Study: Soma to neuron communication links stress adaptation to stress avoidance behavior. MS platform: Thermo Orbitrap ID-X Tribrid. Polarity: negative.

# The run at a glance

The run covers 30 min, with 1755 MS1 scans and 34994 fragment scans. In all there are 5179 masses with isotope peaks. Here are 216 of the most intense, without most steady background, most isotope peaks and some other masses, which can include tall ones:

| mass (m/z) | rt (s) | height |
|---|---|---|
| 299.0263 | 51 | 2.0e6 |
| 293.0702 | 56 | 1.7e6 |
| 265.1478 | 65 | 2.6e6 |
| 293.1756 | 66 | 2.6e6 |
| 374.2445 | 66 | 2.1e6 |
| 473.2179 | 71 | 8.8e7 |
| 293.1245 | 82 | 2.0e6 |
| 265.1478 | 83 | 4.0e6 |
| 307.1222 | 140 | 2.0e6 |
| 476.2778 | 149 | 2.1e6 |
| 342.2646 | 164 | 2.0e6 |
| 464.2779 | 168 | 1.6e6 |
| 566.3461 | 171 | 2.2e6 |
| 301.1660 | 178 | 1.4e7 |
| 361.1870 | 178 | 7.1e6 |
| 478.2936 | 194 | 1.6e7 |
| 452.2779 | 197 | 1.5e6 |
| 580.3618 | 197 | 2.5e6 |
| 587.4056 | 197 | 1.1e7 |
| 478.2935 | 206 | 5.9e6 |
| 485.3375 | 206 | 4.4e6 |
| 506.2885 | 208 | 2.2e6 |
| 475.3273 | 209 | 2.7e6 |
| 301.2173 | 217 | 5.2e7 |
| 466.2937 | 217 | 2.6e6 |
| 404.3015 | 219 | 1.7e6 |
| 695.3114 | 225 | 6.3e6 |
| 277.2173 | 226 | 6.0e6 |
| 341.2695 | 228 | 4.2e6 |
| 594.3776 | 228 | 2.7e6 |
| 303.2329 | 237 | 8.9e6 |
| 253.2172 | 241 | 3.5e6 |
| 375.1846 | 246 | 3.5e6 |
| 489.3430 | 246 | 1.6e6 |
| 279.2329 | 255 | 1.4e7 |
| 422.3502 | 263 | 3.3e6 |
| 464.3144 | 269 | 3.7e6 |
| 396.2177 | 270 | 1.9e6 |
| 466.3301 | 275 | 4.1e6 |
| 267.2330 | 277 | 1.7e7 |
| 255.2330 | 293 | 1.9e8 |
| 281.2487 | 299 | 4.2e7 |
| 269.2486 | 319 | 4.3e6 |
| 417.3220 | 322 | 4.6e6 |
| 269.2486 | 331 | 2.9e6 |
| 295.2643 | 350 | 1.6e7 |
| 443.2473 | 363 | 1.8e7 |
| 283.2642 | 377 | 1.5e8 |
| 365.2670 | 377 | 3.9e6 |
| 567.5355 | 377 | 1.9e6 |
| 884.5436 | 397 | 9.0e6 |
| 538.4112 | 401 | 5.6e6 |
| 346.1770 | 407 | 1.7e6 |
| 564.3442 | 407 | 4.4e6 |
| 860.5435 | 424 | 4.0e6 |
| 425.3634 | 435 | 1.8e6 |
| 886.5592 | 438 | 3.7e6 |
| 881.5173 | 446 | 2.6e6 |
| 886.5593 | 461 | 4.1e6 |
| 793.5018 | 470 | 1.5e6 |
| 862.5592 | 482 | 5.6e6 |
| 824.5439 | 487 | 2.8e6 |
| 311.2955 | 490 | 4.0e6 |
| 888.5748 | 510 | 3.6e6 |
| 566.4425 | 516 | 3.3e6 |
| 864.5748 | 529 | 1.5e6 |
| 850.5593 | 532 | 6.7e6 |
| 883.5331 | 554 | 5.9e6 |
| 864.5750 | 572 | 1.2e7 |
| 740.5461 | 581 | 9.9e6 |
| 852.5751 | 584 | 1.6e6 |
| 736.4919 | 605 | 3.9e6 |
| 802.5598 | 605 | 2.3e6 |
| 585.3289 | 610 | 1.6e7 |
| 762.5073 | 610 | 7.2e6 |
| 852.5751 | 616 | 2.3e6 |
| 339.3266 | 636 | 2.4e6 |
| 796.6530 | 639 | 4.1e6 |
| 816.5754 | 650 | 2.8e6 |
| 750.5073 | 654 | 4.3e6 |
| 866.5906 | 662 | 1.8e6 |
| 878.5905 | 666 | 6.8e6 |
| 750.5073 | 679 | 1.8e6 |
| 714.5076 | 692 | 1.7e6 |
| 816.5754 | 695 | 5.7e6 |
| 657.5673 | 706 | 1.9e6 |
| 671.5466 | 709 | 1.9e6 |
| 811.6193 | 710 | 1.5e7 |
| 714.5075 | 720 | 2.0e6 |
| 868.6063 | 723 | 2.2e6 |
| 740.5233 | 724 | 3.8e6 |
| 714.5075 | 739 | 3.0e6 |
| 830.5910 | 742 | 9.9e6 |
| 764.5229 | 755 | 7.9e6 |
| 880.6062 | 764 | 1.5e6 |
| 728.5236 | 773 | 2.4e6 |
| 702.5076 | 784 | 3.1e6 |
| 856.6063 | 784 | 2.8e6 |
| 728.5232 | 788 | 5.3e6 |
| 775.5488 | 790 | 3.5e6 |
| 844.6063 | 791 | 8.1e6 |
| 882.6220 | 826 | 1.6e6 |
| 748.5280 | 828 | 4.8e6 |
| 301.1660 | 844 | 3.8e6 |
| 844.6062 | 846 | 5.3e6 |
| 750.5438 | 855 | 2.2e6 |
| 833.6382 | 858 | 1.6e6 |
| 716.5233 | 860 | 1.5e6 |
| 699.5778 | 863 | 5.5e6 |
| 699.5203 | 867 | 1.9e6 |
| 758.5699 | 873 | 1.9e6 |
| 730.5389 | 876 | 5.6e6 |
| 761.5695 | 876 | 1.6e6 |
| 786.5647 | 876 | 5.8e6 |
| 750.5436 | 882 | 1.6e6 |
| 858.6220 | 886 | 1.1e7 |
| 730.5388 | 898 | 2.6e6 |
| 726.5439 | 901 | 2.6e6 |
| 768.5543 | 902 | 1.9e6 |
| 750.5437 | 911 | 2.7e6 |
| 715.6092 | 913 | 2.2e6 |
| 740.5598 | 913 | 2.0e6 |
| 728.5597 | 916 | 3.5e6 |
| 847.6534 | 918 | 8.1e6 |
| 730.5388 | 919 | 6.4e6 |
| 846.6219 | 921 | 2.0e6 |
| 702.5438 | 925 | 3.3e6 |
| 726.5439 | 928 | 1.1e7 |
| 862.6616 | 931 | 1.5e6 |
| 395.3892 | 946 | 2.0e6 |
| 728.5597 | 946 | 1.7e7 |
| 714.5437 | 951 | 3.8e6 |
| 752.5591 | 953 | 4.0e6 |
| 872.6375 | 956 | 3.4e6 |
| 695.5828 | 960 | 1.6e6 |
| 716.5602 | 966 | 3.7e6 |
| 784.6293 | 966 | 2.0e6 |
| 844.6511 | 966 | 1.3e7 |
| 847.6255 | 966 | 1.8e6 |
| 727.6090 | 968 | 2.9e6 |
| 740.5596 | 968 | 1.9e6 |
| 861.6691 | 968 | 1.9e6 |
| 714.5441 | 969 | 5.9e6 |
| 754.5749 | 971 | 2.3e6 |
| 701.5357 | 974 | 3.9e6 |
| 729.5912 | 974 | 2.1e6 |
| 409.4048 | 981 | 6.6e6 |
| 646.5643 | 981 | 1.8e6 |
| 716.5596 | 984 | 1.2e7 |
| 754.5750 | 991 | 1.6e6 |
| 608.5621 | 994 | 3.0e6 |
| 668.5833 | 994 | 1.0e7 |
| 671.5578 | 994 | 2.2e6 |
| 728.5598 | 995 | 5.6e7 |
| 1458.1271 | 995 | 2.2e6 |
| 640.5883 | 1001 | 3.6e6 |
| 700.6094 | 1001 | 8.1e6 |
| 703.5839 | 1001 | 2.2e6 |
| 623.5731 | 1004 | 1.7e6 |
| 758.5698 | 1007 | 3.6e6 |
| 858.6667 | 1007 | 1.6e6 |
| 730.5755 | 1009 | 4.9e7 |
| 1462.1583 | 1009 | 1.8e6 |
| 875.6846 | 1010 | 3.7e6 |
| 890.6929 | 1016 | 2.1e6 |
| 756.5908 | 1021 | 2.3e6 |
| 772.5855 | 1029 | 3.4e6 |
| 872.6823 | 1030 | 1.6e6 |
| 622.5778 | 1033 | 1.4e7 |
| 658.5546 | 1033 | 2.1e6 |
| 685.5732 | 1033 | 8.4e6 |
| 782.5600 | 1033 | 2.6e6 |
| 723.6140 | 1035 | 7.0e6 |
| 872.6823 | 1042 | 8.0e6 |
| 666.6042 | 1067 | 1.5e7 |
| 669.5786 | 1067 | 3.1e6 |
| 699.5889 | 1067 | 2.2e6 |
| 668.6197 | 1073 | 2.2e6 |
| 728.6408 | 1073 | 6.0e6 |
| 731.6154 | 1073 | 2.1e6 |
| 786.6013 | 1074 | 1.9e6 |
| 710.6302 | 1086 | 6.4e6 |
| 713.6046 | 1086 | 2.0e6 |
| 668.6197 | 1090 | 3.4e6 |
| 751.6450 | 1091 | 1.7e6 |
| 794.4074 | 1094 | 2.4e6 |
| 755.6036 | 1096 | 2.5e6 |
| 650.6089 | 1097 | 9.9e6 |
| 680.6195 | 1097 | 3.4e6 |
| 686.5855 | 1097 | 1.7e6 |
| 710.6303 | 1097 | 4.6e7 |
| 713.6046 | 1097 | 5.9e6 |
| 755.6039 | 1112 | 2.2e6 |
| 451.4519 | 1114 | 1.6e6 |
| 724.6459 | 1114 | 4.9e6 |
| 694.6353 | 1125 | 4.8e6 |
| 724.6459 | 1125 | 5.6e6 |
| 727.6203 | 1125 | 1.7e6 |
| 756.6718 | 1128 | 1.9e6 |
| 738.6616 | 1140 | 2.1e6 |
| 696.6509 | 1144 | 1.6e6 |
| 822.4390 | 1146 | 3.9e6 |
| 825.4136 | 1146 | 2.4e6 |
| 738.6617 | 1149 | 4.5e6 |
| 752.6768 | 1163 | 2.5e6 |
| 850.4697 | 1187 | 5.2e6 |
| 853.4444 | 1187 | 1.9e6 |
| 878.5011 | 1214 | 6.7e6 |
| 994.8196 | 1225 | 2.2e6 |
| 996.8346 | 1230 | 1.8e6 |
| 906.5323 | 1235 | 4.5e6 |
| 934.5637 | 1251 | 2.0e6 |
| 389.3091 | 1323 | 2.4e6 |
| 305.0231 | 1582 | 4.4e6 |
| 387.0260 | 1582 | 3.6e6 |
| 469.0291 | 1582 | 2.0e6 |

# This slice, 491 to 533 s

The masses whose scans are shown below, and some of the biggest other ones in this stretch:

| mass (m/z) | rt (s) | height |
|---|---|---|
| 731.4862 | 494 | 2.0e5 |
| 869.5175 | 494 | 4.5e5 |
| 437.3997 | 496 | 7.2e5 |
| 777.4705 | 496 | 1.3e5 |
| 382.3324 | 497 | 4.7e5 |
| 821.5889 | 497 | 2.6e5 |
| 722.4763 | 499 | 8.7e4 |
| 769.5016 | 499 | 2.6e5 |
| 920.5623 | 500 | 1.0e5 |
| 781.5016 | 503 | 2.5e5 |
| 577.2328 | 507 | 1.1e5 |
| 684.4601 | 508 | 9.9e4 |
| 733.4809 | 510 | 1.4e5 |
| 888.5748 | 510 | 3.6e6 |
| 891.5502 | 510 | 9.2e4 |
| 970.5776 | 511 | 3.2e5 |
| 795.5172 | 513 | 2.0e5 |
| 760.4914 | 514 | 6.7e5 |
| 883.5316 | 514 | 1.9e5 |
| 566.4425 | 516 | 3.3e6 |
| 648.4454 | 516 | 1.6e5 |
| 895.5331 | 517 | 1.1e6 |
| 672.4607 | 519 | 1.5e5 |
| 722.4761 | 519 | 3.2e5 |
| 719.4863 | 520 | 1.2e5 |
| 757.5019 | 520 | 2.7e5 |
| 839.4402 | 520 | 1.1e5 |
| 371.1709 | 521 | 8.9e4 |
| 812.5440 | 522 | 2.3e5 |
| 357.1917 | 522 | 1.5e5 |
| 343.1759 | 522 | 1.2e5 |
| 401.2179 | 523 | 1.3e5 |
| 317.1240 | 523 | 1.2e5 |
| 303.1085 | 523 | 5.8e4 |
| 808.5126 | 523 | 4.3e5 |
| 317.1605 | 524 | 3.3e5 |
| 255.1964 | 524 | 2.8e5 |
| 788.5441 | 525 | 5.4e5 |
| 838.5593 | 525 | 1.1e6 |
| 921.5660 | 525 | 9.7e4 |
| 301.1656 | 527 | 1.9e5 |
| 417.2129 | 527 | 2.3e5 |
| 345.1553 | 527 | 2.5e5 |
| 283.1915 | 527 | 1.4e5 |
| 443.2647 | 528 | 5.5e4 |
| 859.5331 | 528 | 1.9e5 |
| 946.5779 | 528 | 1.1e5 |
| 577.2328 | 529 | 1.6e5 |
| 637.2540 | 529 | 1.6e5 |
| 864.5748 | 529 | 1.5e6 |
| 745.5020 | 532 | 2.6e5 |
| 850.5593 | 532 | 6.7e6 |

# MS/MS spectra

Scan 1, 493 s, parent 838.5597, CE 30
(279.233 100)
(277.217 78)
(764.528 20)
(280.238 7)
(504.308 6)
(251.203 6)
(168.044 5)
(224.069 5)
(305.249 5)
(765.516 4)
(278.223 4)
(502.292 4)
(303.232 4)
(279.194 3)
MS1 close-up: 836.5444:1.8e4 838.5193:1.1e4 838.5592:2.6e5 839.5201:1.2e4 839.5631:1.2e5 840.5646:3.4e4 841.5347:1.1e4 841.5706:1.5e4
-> [M+CH3COO]- of PC 18:2_18:3, C44H78NO8P (rule-based lipid annotation).
Peaks:
m/z 305.249 C20H33O2-
m/z 279.233 C18H31O2-
m/z 277.217 C18H29O2-
m/z 224.069 C7H15NO5P-
m/z 168.044 C4H11NO4P-

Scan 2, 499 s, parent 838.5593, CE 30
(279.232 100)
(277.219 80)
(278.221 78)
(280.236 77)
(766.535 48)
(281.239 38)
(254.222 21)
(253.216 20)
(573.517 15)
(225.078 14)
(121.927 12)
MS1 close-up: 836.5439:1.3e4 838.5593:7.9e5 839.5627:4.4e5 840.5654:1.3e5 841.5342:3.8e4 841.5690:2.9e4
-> Ion formula probably C46H81NO10P-.

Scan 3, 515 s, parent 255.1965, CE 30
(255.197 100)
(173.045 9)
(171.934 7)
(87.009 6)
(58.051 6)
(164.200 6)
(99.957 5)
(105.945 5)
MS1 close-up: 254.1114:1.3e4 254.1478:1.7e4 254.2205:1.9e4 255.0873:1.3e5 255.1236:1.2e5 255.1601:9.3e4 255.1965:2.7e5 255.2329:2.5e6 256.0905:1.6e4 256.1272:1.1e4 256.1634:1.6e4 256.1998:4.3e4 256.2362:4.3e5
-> The ion is C15H27O3-. This scan alone may not settle the call. The spectrum may be mixed.

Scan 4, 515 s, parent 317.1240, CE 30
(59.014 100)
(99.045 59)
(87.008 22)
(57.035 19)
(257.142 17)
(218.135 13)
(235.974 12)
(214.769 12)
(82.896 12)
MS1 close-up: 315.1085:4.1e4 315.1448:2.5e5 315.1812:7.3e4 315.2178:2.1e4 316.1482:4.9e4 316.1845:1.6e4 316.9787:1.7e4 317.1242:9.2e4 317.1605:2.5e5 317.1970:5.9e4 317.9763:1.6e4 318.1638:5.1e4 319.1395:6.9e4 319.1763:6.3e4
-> The ion is C14H21O8-. This scan alone may not settle the call. The spectrum may be mixed.
Peaks:
m/z 99.045 C5H7O2-
m/z 87.008 C3H3O3-
m/z 59.014 C2H3O2-
m/z 57.035 C3H5O-

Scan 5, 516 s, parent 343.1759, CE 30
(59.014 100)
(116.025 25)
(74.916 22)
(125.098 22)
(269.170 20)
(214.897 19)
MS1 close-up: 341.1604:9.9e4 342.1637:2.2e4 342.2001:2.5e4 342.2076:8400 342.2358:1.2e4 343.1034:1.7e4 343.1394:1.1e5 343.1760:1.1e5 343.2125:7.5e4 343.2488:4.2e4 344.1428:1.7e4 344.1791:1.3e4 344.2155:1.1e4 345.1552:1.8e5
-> Ion formula probably C17H27O7-. The spectrum may be mixed.
Peaks:
m/z 125.098 C8H13O-
m/z 59.014 C2H3O2-

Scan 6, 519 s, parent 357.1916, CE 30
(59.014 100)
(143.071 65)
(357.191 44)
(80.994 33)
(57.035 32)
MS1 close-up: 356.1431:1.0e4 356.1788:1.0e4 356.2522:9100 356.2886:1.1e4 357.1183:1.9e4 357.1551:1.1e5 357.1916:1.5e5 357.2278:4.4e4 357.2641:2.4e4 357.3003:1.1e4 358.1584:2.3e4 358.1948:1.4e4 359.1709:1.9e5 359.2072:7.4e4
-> The ion is C18H29O7-.
Peaks:
m/z 357.191 precursor
m/z 143.071 C7H11O3-
m/z 59.014 C2H3O2-
m/z 57.035 C3H5O-

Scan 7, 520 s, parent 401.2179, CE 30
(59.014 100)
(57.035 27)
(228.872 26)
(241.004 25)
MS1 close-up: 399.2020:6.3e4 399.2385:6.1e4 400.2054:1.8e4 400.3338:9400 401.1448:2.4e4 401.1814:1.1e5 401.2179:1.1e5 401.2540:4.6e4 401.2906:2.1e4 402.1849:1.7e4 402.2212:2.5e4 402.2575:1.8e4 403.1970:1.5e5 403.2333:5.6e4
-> The ion is C20H33O8-.
Peaks:
m/z 59.014 C2H3O2-
m/z 57.035 C3H5O-

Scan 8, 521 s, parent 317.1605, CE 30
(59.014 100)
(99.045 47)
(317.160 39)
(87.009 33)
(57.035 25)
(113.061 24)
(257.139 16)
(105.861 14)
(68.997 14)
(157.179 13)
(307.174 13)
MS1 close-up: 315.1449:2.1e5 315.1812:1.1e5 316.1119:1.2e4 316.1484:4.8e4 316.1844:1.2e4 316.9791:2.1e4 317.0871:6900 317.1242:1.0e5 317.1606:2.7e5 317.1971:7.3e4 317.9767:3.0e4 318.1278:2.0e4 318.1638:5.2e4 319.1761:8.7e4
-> The ion is C15H25O7-.
Peaks:
m/z 317.160 precursor
m/z 257.139 C13H21O5- (loss of C2H4O2)
m/z 113.061 C6H9O2-
m/z 99.045 C5H7O2-
m/z 87.009 C3H3O3-
m/z 59.014 C2H3O2-
m/z 57.035 C3H5O-

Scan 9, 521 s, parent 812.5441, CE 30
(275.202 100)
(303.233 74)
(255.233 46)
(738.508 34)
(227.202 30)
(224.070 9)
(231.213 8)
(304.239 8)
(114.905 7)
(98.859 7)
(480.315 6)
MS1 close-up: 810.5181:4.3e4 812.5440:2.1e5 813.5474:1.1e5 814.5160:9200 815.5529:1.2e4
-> [M+CH3COO]- of PC 34:4, C42H76NO8P (rule-based lipid annotation).
Peaks:
m/z 738.508 C41H73NO8P- (loss of C3H6O2)
m/z 303.233 C20H31O2-
m/z 275.202 C18H27O2-
m/z 255.233 C16H31O2-
m/z 231.213 C17H27-
m/z 227.202 C14H27O2-
m/z 224.070 C7H15NO5P-

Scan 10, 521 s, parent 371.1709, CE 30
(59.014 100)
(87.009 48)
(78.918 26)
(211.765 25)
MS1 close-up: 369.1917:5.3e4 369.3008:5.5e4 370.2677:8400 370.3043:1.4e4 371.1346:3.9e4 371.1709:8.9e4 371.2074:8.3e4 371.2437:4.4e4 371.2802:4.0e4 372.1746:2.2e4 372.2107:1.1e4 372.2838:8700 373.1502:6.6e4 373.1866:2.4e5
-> The ion is C18H27O8-.
Peaks:
m/z 87.009 C3H3O3-
m/z 59.014 C2H3O2-

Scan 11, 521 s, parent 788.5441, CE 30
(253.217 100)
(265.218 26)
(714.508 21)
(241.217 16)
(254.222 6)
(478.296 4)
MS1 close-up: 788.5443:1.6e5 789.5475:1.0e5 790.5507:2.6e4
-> The fragments point to phosphatidylcholine: PC 16:1_16:1, C40H76NO8P, [M+CH3COO]-.
Peaks:
m/z 714.508 C39H73NO8P- (loss of C3H6O2)
m/z 265.218 C17H29O2-
m/z 253.217 C16H29O2-
m/z 241.217 C15H29O2-

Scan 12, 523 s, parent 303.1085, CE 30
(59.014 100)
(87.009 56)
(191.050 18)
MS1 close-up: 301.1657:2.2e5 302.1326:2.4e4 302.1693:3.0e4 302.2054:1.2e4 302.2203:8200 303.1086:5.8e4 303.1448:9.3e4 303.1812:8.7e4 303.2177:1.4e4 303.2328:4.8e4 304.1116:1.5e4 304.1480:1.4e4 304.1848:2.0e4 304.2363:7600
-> The ion is C13H19O8-.
Peaks:
m/z 87.009 C3H3O3-
m/z 59.014 C2H3O2-

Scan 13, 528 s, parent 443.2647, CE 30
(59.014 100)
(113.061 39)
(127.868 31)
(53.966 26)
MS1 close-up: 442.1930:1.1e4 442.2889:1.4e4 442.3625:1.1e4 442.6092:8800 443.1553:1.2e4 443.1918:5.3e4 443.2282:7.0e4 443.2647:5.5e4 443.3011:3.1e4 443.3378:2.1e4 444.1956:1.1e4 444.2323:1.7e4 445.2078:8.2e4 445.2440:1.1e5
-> The ion is C23H39O8-.
Peaks:
m/z 113.061 C6H9O2-
m/z 59.014 C2H3O2-

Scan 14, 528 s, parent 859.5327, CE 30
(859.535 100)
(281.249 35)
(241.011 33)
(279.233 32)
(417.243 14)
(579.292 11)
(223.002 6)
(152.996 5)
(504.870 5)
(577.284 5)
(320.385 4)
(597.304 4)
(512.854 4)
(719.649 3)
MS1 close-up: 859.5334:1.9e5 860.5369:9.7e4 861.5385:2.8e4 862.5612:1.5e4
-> Fragments are those of a phosphatidylinositol. Mass fits PI 18:1_18:2, C45H81O13P, as [M-H]-. Chain lengths come from the fragments; sn-positions and double-bond positions are open.
Peaks:
m/z 859.535 precursor
m/z 597.304 C27H50O12P-
m/z 417.243 C28H33O3-
m/z 281.249 C18H33O2-
m/z 279.233 C18H31O2-
m/z 241.011 C6H10O8P-
m/z 223.002 C6H8O7P-
m/z 152.996 C3H6O5P-

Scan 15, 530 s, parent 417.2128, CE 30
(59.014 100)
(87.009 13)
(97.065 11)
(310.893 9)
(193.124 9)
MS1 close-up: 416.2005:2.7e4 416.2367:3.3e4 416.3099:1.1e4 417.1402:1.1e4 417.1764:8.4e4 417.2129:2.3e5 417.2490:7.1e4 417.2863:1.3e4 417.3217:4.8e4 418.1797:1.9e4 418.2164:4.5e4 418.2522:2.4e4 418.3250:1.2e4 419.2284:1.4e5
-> The ion is C20H33O9-.
Peaks:
m/z 193.124 C12H17O2-
m/z 97.065 C6H9O-
m/z 87.009 C3H3O3-
m/z 59.014 C2H3O2-

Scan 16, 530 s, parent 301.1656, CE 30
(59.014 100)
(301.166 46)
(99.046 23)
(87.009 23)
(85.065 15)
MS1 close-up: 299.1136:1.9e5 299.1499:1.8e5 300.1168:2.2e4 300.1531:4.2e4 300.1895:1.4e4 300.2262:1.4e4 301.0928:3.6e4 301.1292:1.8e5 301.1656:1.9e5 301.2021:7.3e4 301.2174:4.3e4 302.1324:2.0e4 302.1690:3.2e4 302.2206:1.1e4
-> The ion is C15H25O6-.
Peaks:
m/z 301.166 precursor
m/z 99.046 C5H7O2-
m/z 87.009 C3H3O3-
m/z 85.065 C5H9O-
m/z 59.014 C2H3O2-

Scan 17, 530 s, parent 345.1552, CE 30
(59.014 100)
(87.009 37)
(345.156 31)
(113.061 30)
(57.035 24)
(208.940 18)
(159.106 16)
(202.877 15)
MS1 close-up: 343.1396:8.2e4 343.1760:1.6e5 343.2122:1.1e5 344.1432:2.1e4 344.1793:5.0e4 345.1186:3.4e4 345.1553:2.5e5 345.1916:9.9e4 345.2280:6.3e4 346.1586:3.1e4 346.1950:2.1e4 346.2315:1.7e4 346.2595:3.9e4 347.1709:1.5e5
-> The ion is C16H25O8-.
Peaks:
m/z 345.156 precursor
m/z 113.061 C6H9O2-
m/z 87.009 C3H3O3-
m/z 59.014 C2H3O2-
m/z 57.035 C3H5O-

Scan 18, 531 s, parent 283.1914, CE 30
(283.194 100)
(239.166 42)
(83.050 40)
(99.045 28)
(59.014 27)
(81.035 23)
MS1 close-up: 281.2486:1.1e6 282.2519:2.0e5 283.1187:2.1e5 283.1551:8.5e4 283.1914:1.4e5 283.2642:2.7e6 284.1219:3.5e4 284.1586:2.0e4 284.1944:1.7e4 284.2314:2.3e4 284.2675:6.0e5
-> The ion is C16H27O4-.
Peaks:
m/z 283.194 precursor
m/z 239.166 C14H23O3- (loss of C2H4O)
m/z 99.045 C5H7O2- (loss of C11H20O2)
m/z 83.050 C5H7O-
m/z 81.035 C5H5O-
m/z 59.014 C2H3O2-

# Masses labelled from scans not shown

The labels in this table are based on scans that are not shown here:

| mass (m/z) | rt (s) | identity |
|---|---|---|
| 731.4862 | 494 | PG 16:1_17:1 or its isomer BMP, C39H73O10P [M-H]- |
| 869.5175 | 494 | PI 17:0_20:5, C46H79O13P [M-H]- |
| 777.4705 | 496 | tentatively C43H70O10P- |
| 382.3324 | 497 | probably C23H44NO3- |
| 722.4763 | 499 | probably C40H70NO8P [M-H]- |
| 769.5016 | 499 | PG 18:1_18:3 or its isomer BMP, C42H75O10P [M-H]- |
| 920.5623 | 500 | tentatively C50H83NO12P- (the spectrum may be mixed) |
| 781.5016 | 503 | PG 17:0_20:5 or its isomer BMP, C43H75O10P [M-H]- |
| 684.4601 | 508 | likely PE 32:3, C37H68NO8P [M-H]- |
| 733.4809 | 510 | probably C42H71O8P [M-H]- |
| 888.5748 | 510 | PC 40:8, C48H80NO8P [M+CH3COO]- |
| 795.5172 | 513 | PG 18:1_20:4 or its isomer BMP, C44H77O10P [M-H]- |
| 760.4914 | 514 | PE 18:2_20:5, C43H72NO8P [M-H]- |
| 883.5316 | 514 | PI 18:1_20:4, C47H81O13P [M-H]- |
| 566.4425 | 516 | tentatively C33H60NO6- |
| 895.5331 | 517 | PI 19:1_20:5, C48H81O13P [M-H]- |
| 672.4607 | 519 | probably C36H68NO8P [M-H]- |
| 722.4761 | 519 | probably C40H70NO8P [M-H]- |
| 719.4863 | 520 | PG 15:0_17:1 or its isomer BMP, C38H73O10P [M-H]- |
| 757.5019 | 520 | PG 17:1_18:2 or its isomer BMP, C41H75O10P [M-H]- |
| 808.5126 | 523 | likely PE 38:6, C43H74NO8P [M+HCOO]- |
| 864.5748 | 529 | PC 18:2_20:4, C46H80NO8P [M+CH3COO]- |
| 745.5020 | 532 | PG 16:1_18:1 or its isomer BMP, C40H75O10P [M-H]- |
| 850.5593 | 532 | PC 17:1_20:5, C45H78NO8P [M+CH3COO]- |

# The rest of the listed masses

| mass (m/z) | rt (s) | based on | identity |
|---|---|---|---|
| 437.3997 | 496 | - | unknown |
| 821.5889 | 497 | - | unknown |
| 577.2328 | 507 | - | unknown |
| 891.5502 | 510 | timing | probably [M+NO3]- of the molecule that gives 888.5748 (PC 40:8) |
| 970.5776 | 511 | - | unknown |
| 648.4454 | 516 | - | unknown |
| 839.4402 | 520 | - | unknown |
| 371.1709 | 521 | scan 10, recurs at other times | C18H27O8- (perhaps background, or a peak's tail) |
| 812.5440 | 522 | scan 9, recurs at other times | PC 34:4, C42H76NO8P [M+CH3COO]- (perhaps background, or a peak's tail) |
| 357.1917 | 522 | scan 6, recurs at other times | C18H29O7- (perhaps background, or a peak's tail) |
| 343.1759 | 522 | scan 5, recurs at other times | tentatively C17H27O7- (the spectrum may be mixed) (perhaps background, or a peak's tail) |
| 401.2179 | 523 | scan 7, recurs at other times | C20H33O8- (perhaps background, or a peak's tail) |
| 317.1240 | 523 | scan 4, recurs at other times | probably C14H21O8- (the spectrum may be mixed) (perhaps background, or a peak's tail) |
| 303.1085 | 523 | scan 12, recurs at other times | C13H19O8- (perhaps background, or a peak's tail) |
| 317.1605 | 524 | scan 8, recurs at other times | C15H25O7- (perhaps background, or a peak's tail) |
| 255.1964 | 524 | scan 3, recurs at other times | probably C15H27O3- (the spectrum may be mixed) (perhaps background, or a peak's tail) |
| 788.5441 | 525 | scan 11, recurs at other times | PC 16:1_16:1, C40H76NO8P [M+CH3COO]- (perhaps background, or a peak's tail) |
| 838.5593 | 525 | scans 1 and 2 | PC 18:2_18:3, C44H78NO8P [M+CH3COO]- |
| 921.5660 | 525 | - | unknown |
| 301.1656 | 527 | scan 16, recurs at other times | C15H25O6- (perhaps background, or a peak's tail) |
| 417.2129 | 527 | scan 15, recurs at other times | C20H33O9- (perhaps background, or a peak's tail) |
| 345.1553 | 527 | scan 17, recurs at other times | C16H25O8- (perhaps background, or a peak's tail) |
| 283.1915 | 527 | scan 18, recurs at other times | C16H27O4- (perhaps background, or a peak's tail) |
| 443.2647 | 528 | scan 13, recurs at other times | C23H39O8- (perhaps background, or a peak's tail) |
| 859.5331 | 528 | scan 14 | PI 18:1_18:2, C45H81O13P [M-H]- |
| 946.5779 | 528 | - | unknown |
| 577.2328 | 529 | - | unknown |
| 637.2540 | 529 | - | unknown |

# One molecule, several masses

- At 510 s, 2 masses probably come from one molecule, PC 40:8 (C48H80NO8P): 888.5748 [M+CH3COO]- and 891.5502 [M+NO3]-.